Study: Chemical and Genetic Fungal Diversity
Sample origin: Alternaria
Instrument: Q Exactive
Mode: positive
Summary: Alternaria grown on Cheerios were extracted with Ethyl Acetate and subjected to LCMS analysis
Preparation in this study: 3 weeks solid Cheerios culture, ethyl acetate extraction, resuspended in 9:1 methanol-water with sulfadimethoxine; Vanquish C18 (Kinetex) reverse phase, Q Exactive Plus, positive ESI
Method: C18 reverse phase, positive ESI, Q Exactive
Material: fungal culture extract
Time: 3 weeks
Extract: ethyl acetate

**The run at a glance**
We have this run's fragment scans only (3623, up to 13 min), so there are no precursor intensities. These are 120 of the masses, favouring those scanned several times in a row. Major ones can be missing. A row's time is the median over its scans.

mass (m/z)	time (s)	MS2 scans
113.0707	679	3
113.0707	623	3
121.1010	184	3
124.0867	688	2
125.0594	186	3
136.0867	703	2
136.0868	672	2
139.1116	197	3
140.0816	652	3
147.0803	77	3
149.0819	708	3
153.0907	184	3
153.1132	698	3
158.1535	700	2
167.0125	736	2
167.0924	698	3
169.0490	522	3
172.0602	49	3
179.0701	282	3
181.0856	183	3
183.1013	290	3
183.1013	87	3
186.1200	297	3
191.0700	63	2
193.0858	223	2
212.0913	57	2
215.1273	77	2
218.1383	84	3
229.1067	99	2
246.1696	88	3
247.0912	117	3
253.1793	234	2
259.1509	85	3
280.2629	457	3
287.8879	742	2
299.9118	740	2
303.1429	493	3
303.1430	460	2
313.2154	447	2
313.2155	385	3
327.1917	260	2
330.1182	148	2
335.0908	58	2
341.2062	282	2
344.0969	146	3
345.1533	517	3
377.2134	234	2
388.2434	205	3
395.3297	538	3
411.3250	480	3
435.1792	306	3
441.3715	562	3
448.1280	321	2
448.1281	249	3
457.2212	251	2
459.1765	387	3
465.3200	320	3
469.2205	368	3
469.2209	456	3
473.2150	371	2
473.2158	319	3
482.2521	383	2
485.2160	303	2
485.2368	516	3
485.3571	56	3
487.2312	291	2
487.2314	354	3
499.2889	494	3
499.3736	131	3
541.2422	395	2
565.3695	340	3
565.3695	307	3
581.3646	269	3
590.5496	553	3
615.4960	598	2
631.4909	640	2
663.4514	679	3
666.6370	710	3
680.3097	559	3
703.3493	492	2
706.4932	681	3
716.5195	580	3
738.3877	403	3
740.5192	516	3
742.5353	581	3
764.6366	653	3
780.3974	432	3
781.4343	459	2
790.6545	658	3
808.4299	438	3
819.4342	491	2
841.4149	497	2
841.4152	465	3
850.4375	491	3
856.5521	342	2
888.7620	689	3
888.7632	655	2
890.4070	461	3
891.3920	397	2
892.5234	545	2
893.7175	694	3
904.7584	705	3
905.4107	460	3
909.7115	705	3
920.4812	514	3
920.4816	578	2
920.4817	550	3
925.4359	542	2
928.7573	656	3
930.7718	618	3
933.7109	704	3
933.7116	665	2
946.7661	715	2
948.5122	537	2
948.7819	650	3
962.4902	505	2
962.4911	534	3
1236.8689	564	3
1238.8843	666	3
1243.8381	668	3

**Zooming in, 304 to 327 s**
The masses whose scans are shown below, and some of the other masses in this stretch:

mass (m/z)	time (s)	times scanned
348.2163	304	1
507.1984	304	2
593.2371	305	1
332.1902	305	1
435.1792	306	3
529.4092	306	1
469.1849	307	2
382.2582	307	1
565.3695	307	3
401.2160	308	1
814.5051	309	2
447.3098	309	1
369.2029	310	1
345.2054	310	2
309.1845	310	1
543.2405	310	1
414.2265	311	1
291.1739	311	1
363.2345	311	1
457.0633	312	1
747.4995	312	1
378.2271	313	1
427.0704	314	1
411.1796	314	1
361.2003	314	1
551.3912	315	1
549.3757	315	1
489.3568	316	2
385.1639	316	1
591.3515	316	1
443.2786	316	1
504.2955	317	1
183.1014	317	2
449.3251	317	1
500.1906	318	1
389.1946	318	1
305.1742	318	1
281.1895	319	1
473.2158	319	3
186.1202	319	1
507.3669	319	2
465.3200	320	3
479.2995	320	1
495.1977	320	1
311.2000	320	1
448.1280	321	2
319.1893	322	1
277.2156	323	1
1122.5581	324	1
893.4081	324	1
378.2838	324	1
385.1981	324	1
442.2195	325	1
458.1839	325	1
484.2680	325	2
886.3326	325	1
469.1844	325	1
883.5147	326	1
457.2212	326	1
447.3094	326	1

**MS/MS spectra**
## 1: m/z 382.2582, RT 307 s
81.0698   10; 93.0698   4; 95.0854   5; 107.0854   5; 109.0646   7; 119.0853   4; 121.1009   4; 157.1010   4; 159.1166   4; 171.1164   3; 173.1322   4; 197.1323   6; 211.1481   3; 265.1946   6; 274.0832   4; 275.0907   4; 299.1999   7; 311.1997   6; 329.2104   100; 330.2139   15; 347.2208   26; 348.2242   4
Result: C21H36NO5+; most likely C21H32O5 as [M+NH4]+. No structure assigned.
Peak assignments:
81.0698: C6H9+
95.0854: C7H11+
107.0854: C8H11+
109.0646: C7H9O+
119.0853: C9H11+
121.1009: C9H13+
197.1323: C15H17+
265.1946: C20H25+
299.1999: C20H27O2+
311.1997: C21H27O2+
329.2104: C21H29O3+
347.2208: C21H31O4+

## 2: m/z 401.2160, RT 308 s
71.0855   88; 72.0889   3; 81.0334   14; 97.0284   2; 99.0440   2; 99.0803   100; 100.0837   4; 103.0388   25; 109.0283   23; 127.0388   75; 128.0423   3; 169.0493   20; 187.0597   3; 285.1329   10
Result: Level 3: related to the [M+H-H2O]+ ion of Acyl-sugar G3:18:0(6,7,5), CCC(C)CCC(=O)OC1C(CO)OC(OC(=O)CC(C)C)C(O)C1OC(=O)CCC(C)C, with -C4H8 (-56.0626 Da). 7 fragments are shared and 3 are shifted. That gives C20H33O8+. Treat the relationship as a lead only.
Peak assignments:
97.0284: C5H5O2+
99.0440: C5H7O2+
99.0803: C6H11O+
109.0283: C6H5O2+
127.0388: C6H7O3+
169.0493: C8H9O4+
187.0597: C8H11O5+
285.1329: C14H21O6+

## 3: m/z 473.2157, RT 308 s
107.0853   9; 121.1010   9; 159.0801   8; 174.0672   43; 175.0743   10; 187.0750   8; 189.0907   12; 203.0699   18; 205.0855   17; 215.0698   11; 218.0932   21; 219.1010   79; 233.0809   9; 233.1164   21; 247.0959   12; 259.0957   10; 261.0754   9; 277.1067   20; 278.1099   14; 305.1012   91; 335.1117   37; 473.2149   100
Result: Ion formula C26H33O8+; adduct and structure open.
Peak assignments:
107.0853: C8H11+
121.1010: C9H13+
159.0801: C11H11O+
174.0672: C11H10O2+•
175.0743: C11H11O2+
187.0750: C12H11O2+
189.0907: C12H13O2+
203.0699: C12H11O3+
205.0855: C12H13O3+
215.0698: C13H11O3+
218.0932: C13H14O3+•
219.1010: C13H15O3+
233.0809: C13H13O4+
233.1164: C14H17O3+
247.0959: C14H15O4+
259.0957: C15H15O4+
261.0754: C14H13O5+
277.1067: C15H17O5+
305.1012: C16H17O6+
335.1117: C17H19O7+
473.2149: precursor

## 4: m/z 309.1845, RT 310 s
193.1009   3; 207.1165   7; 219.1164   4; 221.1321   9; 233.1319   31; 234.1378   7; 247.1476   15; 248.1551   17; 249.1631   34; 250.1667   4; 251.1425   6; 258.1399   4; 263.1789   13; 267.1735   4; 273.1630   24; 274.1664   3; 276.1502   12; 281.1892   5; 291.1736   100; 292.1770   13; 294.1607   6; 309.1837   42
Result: Ion formula C21H25O2+; adduct and structure open.
Peak assignments:
207.1165: C16H15+
221.1321: C17H17+
233.1319: C18H17+
247.1476: C19H19+
248.1551: C19H20+•
249.1631: C19H21+
251.1425: C18H19O+
263.1789: C20H23+
267.1735: C19H23O+
273.1630: C21H21+
276.1502: C20H20O+•
281.1892: C20H25O+
291.1736: C21H23O+
309.1837: precursor

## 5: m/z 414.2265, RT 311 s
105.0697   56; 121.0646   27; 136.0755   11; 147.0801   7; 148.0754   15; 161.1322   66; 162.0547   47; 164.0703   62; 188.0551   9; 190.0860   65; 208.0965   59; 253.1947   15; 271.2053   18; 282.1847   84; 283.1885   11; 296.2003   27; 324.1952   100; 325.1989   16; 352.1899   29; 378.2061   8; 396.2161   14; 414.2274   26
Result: Ion formula C24H32NO5+; adduct and structure open.
Peak assignments:
105.0697: C8H9+
121.0646: C8H9O+
136.0755: C8H10NO+
147.0801: C10H11O+
148.0754: C9H10NO+
161.1322: C12H17+
162.0547: C9H8NO2+
164.0703: C9H10NO2+
188.0551: C7H10NO5+
190.0860: C11H12NO2+
208.0965: C11H14NO3+
253.1947: C19H25+
271.2053: C19H27O+
282.1847: C19H24NO+
296.2003: C20H26NO+
324.1952: C21H26NO2+
352.1899: C22H26NO3+
378.2061: C24H28NO3+
396.2161: C24H30NO4+
414.2274: precursor

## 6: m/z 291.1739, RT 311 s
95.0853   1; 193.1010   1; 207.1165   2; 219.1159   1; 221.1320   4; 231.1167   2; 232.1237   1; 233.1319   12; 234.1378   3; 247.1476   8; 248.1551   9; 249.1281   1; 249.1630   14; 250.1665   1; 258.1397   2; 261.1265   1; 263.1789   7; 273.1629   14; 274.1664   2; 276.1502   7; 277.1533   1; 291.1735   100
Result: Ion formula C21H23O+; adduct and structure open.
Peak assignments:
95.0853: C7H11+
193.1010: C15H13+
207.1165: C16H15+
219.1159: C17H15+
221.1320: C17H17+
231.1167: C18H15+
233.1319: C18H17+
247.1476: C19H19+
248.1551: C19H20+•
249.1630: C19H21+
258.1397: C20H18+•
261.1265: C19H17O+
263.1789: C20H23+
273.1629: C21H21+
276.1502: C20H20O+•
291.1735: precursor

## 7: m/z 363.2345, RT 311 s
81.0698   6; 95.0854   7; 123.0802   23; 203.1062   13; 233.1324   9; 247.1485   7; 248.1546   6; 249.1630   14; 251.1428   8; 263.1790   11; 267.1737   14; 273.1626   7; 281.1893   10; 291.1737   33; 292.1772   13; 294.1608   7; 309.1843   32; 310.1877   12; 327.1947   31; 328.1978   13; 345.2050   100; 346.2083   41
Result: C21H32NO4+; most likely C21H28O4 as [M+NH4]+. No structure assigned. What was isolated is the M+1 isotope of that ion.

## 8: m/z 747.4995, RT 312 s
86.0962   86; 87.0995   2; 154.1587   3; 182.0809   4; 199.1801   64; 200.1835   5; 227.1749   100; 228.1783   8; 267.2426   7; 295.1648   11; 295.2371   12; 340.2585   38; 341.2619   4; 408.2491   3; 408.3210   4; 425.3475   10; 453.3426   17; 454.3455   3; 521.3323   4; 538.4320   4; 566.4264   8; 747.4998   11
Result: C39H67N6O8+; most likely C39H66N6O8 as [M+H]+. No structure assigned.
Peak assignments:
86.0962: C5H12N+
182.0809: C9H12NO3+
199.1801: C11H23N2O+
227.1749: C12H23N2O2+
267.2426: C16H31N2O+
295.1648: C15H23N2O4+
295.2371: C17H31N2O2+
340.2585: C18H34N3O3+
425.3475: C23H45N4O3+
566.4264: C30H56N5O5+
747.4998: precursor

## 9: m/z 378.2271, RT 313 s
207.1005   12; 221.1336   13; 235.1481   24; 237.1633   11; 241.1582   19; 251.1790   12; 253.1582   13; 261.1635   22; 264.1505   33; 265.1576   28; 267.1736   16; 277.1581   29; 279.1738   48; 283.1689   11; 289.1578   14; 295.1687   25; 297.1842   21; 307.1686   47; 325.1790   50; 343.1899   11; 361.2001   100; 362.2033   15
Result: C21H32NO5+; most likely C21H28O5 as [M+NH4]+. No structure assigned.
Peak assignments:
207.1005: C12H15O3+
235.1481: C18H19+
237.1633: C18H21+
241.1582: C17H21O+
251.1790: C19H23+
253.1582: C18H21O+
261.1635: C20H21+
264.1505: C19H20O+•
265.1576: C19H21O+
267.1736: C19H23O+
277.1581: C20H21O+
279.1738: C20H23O+
283.1689: C19H23O2+
289.1578: C21H21O+
295.1687: C20H23O2+
297.1842: C20H25O2+
307.1686: C21H23O2+
325.1790: C21H25O3+
343.1899: C21H27O4+
361.2001: C21H29O5+
Candidates for C21H28O5 [M+NH4]+, with the chance of each:
0.12 CC12CCC(=O)C=C1C=CC1C2C(O)CC2(C)C1CCC2(O)C(=O)CO
0.88 not listed

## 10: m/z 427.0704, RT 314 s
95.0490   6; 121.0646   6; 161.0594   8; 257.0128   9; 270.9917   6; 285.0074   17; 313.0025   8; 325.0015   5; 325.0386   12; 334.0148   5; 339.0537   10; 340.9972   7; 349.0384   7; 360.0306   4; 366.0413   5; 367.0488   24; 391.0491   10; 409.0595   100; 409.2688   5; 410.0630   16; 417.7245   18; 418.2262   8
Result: C20H21Cl2O6+; most likely C20H20Cl2O6 as [M+H]+. No structure assigned.
Peak assignments:
95.0490: C6H7O+
121.0646: C8H9O+
161.0594: C10H9O2+
257.0128: C12H11Cl2O2+
270.9917: C12H9Cl2O3+
285.0074: C13H11Cl2O3+
313.0025: C14H11Cl2O4+
325.0015: C15H11Cl2O4+
325.0386: C16H15Cl2O3+
339.0537: C17H17Cl2O3+
340.9972: C15H11Cl2O5+
349.0384: C18H15Cl2O3+
367.0488: C18H17Cl2O4+
391.0491: C20H17Cl2O4+
409.0595: C20H19Cl2O5+

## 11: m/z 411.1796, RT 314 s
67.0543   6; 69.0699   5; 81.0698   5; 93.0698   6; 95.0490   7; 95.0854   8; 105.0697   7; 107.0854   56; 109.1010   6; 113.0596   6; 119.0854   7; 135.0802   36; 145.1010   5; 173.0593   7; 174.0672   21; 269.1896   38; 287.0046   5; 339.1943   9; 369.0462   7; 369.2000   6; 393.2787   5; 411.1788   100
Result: Ion formula C24H27O6+; adduct and structure open.
Peak assignments:
67.0543: C5H7+
69.0699: C5H9+
81.0698: C6H9+
93.0698: C7H9+
95.0490: C6H7O+
95.0854: C7H11+
105.0697: C8H9+
107.0854: C8H11+
109.1010: C8H13+
113.0596: C6H9O2+
119.0854: C9H11+
135.0802: C9H11O+
145.1010: C11H13+
173.0593: C11H9O2+
174.0672: C11H10O2+•
339.1943: C22H27O3+
411.1788: precursor

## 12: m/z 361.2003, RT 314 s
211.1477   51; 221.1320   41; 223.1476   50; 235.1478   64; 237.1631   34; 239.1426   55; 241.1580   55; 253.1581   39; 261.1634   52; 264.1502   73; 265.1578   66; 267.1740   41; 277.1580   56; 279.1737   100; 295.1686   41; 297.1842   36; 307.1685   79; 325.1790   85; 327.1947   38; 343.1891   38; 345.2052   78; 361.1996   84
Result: Elutes with scan 9, and together they fit one molecule, C21H28O5, as [M+NH4]+ there and [M+H]+ here. The ion is then C21H29O5+.
Peak assignments:
211.1477: C16H19+
223.1476: C17H19+
235.1478: C18H19+
237.1631: C18H21+
239.1426: C17H19O+
241.1580: C17H21O+
253.1581: C18H21O+
261.1634: C20H21+
264.1502: C19H20O+•
265.1578: C19H21O+
267.1740: C19H23O+
277.1580: C20H21O+
279.1737: C20H23O+
295.1686: C20H23O2+
297.1842: C20H25O2+
307.1685: C21H23O2+
325.1790: C21H25O3+
343.1891: C21H27O4+
361.1996: precursor

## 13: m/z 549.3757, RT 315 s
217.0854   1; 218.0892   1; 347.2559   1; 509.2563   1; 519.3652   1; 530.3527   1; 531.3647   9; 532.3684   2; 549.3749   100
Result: C30H54NaO7+; most likely C30H54O7 as [M+Na]+. No structure assigned.
Peak assignments:
217.0854: C13H13O3+
347.2559: C20H36NaO3+
519.3652: C29H52NaO6+
531.3647: C30H52NaO6+
549.3749: precursor
Candidates for C30H54O7 [M+Na]+, with the chance of each:
0.04 CC(=CCCC=C(C)CC(O)C(O)C1(C)CCC(C(C)(C)O)O1)CCC(O)C1(C)CCC(C(C)(C)O)O1 (in silico)
0.04 CC(C)C(CCC(C)C1CC(O)C2C1(C)CCC1C2(O)CC(O)C2(O)CC(O)CCC12C)C(O)C(C)O
0.03 CC(=CCCC(C)(O)C(O)CCC(C)=CCCC=C(C)CC(O)C(O)C(C)(O)CCC=C(C)CO)CO (in silico)
0.89 not listed

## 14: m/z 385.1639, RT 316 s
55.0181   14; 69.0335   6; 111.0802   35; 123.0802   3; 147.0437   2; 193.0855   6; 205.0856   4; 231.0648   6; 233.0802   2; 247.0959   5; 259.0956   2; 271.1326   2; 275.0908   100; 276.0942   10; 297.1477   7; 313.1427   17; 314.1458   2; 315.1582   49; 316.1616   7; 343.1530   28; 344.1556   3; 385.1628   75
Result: Ion formula C22H25O6+; adduct and structure open.
Peak assignments:
55.0181: C3H3O+
69.0335: C4H5O+
111.0802: C7H11O+
193.0855: C11H13O3+
205.0856: C12H13O3+
231.0648: C13H11O4+
247.0959: C14H15O4+
275.0908: C15H15O5+
297.1477: C19H21O3+
313.1427: C19H21O4+
315.1582: C19H23O4+
343.1530: C20H23O5+
385.1628: precursor

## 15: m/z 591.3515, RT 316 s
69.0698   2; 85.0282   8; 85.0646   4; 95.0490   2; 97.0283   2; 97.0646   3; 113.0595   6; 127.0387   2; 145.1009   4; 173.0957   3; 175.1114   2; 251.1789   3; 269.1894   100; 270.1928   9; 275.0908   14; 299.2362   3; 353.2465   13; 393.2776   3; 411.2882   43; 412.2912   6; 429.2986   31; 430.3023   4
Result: C33H51O9+; most likely C33H50O9 as [M+H]+. No structure assigned. Likely class: Steroids and steroid derivatives.
Peak assignments:
85.0282: C4H5O2+
113.0595: C6H9O2+
269.1894: C19H25O+
275.0908: C15H15O5+
353.2465: C24H33O2+
411.2882: C27H39O3+
429.2986: C27H41O4+

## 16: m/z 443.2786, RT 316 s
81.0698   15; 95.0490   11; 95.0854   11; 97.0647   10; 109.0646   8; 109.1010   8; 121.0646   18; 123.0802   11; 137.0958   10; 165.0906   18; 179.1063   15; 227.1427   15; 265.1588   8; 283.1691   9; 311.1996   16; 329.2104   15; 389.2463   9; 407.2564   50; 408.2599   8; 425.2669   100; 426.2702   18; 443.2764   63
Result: Ion formula C27H39O5+; adduct and structure open.
Peak assignments:
81.0698: C6H9+
95.0490: C6H7O+
95.0854: C7H11+
97.0647: C6H9O+
109.0646: C7H9O+
109.1010: C8H13+
121.0646: C8H9O+
123.0802: C8H11O+
137.0958: C9H13O+
165.0906: C10H13O2+
179.1063: C11H15O2+
227.1427: C16H19O+
265.1588: C19H21O+
283.1691: C19H23O2+
311.1996: C21H27O2+
329.2104: C21H29O3+
389.2463: C27H33O2+
407.2564: C27H35O3+
425.2669: C27H37O4+
443.2764: precursor

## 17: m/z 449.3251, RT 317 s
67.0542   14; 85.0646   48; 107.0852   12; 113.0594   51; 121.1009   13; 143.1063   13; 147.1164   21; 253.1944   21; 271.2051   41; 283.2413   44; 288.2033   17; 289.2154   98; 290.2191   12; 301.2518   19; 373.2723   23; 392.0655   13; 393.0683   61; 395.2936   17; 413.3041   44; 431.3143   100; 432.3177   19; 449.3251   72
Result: C27H45O5+; most likely C27H44O5 as [M+H]+. No structure assigned.
Peak assignments:
67.0542: C5H7+
85.0646: C5H9O+
107.0852: C8H11+
113.0594: C6H9O2+
121.1009: C9H13+
143.1063: C8H15O2+
147.1164: C11H15+
271.2051: C19H27O+
283.2413: C21H31+
289.2154: C19H29O2+
301.2518: C21H33O+
373.2723: C24H37O3+
395.2936: C27H39O2+
413.3041: C27H41O3+
431.3143: C27H43O4+
449.3251: precursor

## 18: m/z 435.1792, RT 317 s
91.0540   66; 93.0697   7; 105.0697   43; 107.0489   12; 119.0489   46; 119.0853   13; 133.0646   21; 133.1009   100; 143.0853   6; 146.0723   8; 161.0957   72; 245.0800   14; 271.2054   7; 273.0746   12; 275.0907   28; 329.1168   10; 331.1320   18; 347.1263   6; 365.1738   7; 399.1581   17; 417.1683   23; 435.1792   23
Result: Ion formula probably C26H27O6+.
Peak assignments:
91.0540: C7H7+
93.0697: C7H9+
105.0697: C8H9+
107.0489: C7H7O+
119.0489: C8H7O+
119.0853: C9H11+
133.0646: C9H9O+
133.1009: C10H13+
143.0853: C11H11+
161.0957: C11H13O+
245.0800: C14H13O4+
273.0746: C15H13O5+
275.0907: C15H15O5+
329.1168: C22H17O3+
331.1320: C22H19O3+
347.1263: C22H19O4+
365.1738: C23H25O4+
399.1581: C26H23O4+
417.1683: C26H25O5+
435.1792: precursor

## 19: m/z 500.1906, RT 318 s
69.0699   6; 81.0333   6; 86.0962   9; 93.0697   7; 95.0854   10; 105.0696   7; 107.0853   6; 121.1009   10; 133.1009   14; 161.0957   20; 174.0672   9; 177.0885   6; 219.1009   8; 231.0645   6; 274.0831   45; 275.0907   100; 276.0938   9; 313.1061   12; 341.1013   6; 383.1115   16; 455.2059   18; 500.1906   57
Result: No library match. Formula candidates: C26H30NO9+, score 0.80. Under C26H30NO9+: assigned ions: 383.1115 C21H19O7+, 341.1013 C19H17O6+, 313.1061 C18H17O5+, 275.0907 C15H15O5+, 231.0645 C13H11O4+, 219.1009 C13H15O3+, 161.0957 C11H13O+, 133.1009 C10H13+, 121.1009 C9H13+, 107.0853 C8H11+, 105.0696 C8H9+, 95.0854 C7H11+, 93.0697 C7H9+, 86.0962 C5H12N+, 81.0333 C5H5O+, 69.0699 C5H9+.

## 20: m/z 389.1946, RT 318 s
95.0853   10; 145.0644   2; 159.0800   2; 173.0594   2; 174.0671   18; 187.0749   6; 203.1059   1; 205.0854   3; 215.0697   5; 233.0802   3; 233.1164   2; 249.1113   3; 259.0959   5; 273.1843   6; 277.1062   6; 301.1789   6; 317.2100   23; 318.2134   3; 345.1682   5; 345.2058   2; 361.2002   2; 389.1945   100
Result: Ion formula C22H29O6+; adduct and structure open.
Peak assignments:
95.0853: C7H11+
145.0644: C10H9O+
159.0800: C11H11O+
173.0594: C11H9O2+
174.0671: C11H10O2+•
187.0749: C12H11O2+
203.1059: C13H15O2+
205.0854: C12H13O3+
215.0697: C13H11O3+
233.0802: C13H13O4+
233.1164: C14H17O3+
249.1113: C14H17O4+
259.0959: C15H15O4+
273.1843: C18H25O2+
277.1062: C15H17O5+
301.1789: C19H25O3+
317.2100: C20H29O3+
345.1682: C20H25O5+
345.2058: C21H29O4+
361.2002: C21H29O5+
389.1945: precursor

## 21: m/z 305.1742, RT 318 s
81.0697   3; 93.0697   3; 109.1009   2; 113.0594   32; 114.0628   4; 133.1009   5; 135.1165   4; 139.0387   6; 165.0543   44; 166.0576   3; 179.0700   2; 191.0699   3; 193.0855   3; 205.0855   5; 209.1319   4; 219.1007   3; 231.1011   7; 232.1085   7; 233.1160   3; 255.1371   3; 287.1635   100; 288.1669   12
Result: Ion formula C18H25O4+; adduct and structure open.
Peak assignments:
113.0594: C6H9O2+
133.1009: C10H13+
139.0387: C7H7O3+
165.0543: C9H9O3+
205.0855: C12H13O3+
231.1011: C14H15O3+
287.1635: C18H23O3+

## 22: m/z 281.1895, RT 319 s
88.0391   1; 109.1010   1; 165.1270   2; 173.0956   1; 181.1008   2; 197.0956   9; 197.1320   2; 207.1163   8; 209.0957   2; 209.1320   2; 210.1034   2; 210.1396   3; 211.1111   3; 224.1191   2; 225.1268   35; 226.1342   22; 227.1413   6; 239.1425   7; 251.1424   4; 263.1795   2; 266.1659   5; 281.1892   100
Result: Ion formula C20H25O+; adduct and structure open.
Peak assignments:
165.1270: C11H17O+
181.1008: C14H13+
197.0956: C14H13O+
197.1320: C15H17+
207.1163: C16H15+
209.0957: C15H13O+
209.1320: C16H17+
211.1111: C15H15O+
225.1268: C16H17O+
226.1342: C16H18O+•
239.1425: C17H19O+
251.1424: C18H19O+
263.1795: C20H23+
266.1659: C19H22O+•
281.1892: precursor

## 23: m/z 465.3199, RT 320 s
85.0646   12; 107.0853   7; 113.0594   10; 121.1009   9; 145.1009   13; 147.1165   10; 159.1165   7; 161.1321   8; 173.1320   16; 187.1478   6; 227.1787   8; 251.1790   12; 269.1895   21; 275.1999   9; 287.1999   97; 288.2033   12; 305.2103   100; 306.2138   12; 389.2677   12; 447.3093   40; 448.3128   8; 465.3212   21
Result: Ion formula C27H45O6+; adduct and structure open. Likely class: Steroids and steroid derivatives.
Peak assignments:
85.0646: C5H9O+
107.0853: C8H11+
113.0594: C6H9O2+
121.1009: C9H13+
145.1009: C11H13+
147.1165: C11H15+
159.1165: C12H15+
161.1321: C12H17+
173.1320: C13H17+
187.1478: C14H19+
227.1787: C17H23+
251.1790: C19H23+
275.1999: C18H27O2+
287.1999: C19H27O2+
305.2103: C19H29O3+
389.2677: C24H37O4+
447.3093: C27H43O5+
465.3212: precursor

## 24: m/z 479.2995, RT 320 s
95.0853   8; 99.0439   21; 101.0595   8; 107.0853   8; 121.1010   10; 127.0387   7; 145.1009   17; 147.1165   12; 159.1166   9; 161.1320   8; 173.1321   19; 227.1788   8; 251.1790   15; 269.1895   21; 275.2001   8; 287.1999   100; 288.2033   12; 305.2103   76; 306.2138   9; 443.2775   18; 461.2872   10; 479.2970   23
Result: Ion formula C27H43O7+; adduct and structure open. Likely class: Steroids and steroid derivatives.
Peak assignments:
95.0853: C7H11+
99.0439: C5H7O2+
101.0595: C5H9O2+
107.0853: C8H11+
121.1010: C9H13+
127.0387: C6H7O3+
145.1009: C11H13+
147.1165: C11H15+
159.1166: C12H15+
161.1320: C12H17+
173.1321: C13H17+
227.1788: C17H23+
251.1790: C19H23+
269.1895: C19H25O+
275.2001: C18H27O2+
287.1999: C19H27O2+
305.2103: C19H29O3+
443.2775: C27H39O5+
461.2872: C27H41O6+
479.2970: precursor

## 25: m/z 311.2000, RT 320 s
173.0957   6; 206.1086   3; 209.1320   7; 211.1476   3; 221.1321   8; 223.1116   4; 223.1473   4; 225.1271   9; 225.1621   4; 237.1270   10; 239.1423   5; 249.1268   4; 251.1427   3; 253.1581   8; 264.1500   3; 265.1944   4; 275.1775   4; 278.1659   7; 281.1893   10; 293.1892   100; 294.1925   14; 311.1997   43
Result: Ion formula C21H27O2+; adduct and structure open.
Peak assignments:
173.0957: C12H13O+
209.1320: C16H17+
221.1321: C17H17+
223.1116: C16H15O+
225.1271: C16H17O+
237.1270: C17H17O+
239.1423: C17H19O+
253.1581: C18H21O+
265.1944: C20H25+
281.1893: C20H25O+
293.1892: C21H25O+
311.1997: precursor

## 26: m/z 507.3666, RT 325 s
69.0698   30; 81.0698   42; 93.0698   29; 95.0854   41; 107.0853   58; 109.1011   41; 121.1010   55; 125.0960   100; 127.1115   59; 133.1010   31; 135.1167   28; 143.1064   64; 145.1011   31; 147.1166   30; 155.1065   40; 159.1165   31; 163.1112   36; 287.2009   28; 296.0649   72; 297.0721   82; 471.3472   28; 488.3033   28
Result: C30H51O6+; most likely C30H50O6 as [M+H]+. No structure assigned.
Peak assignments:
69.0698: C5H9+
81.0698: C6H9+
93.0698: C7H9+
95.0854: C7H11+
107.0853: C8H11+
109.1011: C8H13+
121.1010: C9H13+
125.0960: C8H13O+
127.1115: C8H15O+
133.1010: C10H13+
135.1167: C10H15+
143.1064: C8H15O2+
145.1011: C11H13+
147.1166: C11H15+
155.1065: C9H15O2+
159.1165: C12H15+
163.1112: C11H15O+
287.2009: C19H27O2+
471.3472: C30H47O4+

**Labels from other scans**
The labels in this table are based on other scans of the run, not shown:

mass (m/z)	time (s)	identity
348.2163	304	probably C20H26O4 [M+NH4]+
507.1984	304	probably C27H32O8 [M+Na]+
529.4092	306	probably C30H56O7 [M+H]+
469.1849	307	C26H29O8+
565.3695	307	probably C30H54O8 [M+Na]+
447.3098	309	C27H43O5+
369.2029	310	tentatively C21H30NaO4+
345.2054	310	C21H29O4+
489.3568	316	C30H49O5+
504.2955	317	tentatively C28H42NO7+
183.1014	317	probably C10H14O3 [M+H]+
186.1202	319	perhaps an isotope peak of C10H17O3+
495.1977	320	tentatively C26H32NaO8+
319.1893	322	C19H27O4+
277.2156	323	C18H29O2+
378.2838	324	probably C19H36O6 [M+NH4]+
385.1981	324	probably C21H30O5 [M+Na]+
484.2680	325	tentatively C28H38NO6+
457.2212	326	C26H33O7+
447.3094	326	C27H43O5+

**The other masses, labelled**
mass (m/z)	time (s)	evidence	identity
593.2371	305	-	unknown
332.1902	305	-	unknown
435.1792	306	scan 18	tentatively C26H27O6+
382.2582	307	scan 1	probably C21H32O5 [M+NH4]+
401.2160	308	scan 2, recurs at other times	C20H33O8+ (perhaps background, or a peak's tail)
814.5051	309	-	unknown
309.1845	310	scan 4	C21H25O2+
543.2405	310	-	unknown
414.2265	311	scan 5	C24H32NO5+
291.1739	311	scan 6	C21H23O+
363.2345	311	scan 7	perhaps an isotope peak of C21H32NO4+
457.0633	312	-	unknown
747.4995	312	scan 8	probably C39H66N6O8 [M+H]+
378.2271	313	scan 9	probably C21H28O5 [M+NH4]+
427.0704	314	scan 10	probably C20H20Cl2O6 [M+H]+
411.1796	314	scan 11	C24H27O6+
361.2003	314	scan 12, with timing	probably [M+H]+ of the molecule that gives 378.2271 (C21H28O5)
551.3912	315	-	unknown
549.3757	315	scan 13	probably C30H54O7 [M+Na]+
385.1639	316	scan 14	C22H25O6+
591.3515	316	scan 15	probably C33H50O9 [M+H]+
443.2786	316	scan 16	C27H39O5+
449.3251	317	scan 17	probably C27H44O5 [M+H]+
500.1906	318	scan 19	unknown
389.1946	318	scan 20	C22H29O6+
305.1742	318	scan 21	C18H25O4+
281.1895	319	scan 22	C20H25O+
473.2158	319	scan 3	C26H33O8+
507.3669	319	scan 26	probably C30H50O6 [M+H]+
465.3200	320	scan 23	C27H45O6+
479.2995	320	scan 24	C27H43O7+
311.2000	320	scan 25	C21H27O2+
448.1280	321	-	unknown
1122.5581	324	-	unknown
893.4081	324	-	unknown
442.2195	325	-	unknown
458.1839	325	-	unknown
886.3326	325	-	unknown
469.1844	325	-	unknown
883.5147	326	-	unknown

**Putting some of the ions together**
- At 313 s, 2 masses probably come from one molecule, C21H28O5: 378.2271 [M+NH4]+ and 361.2003 [M+H]+.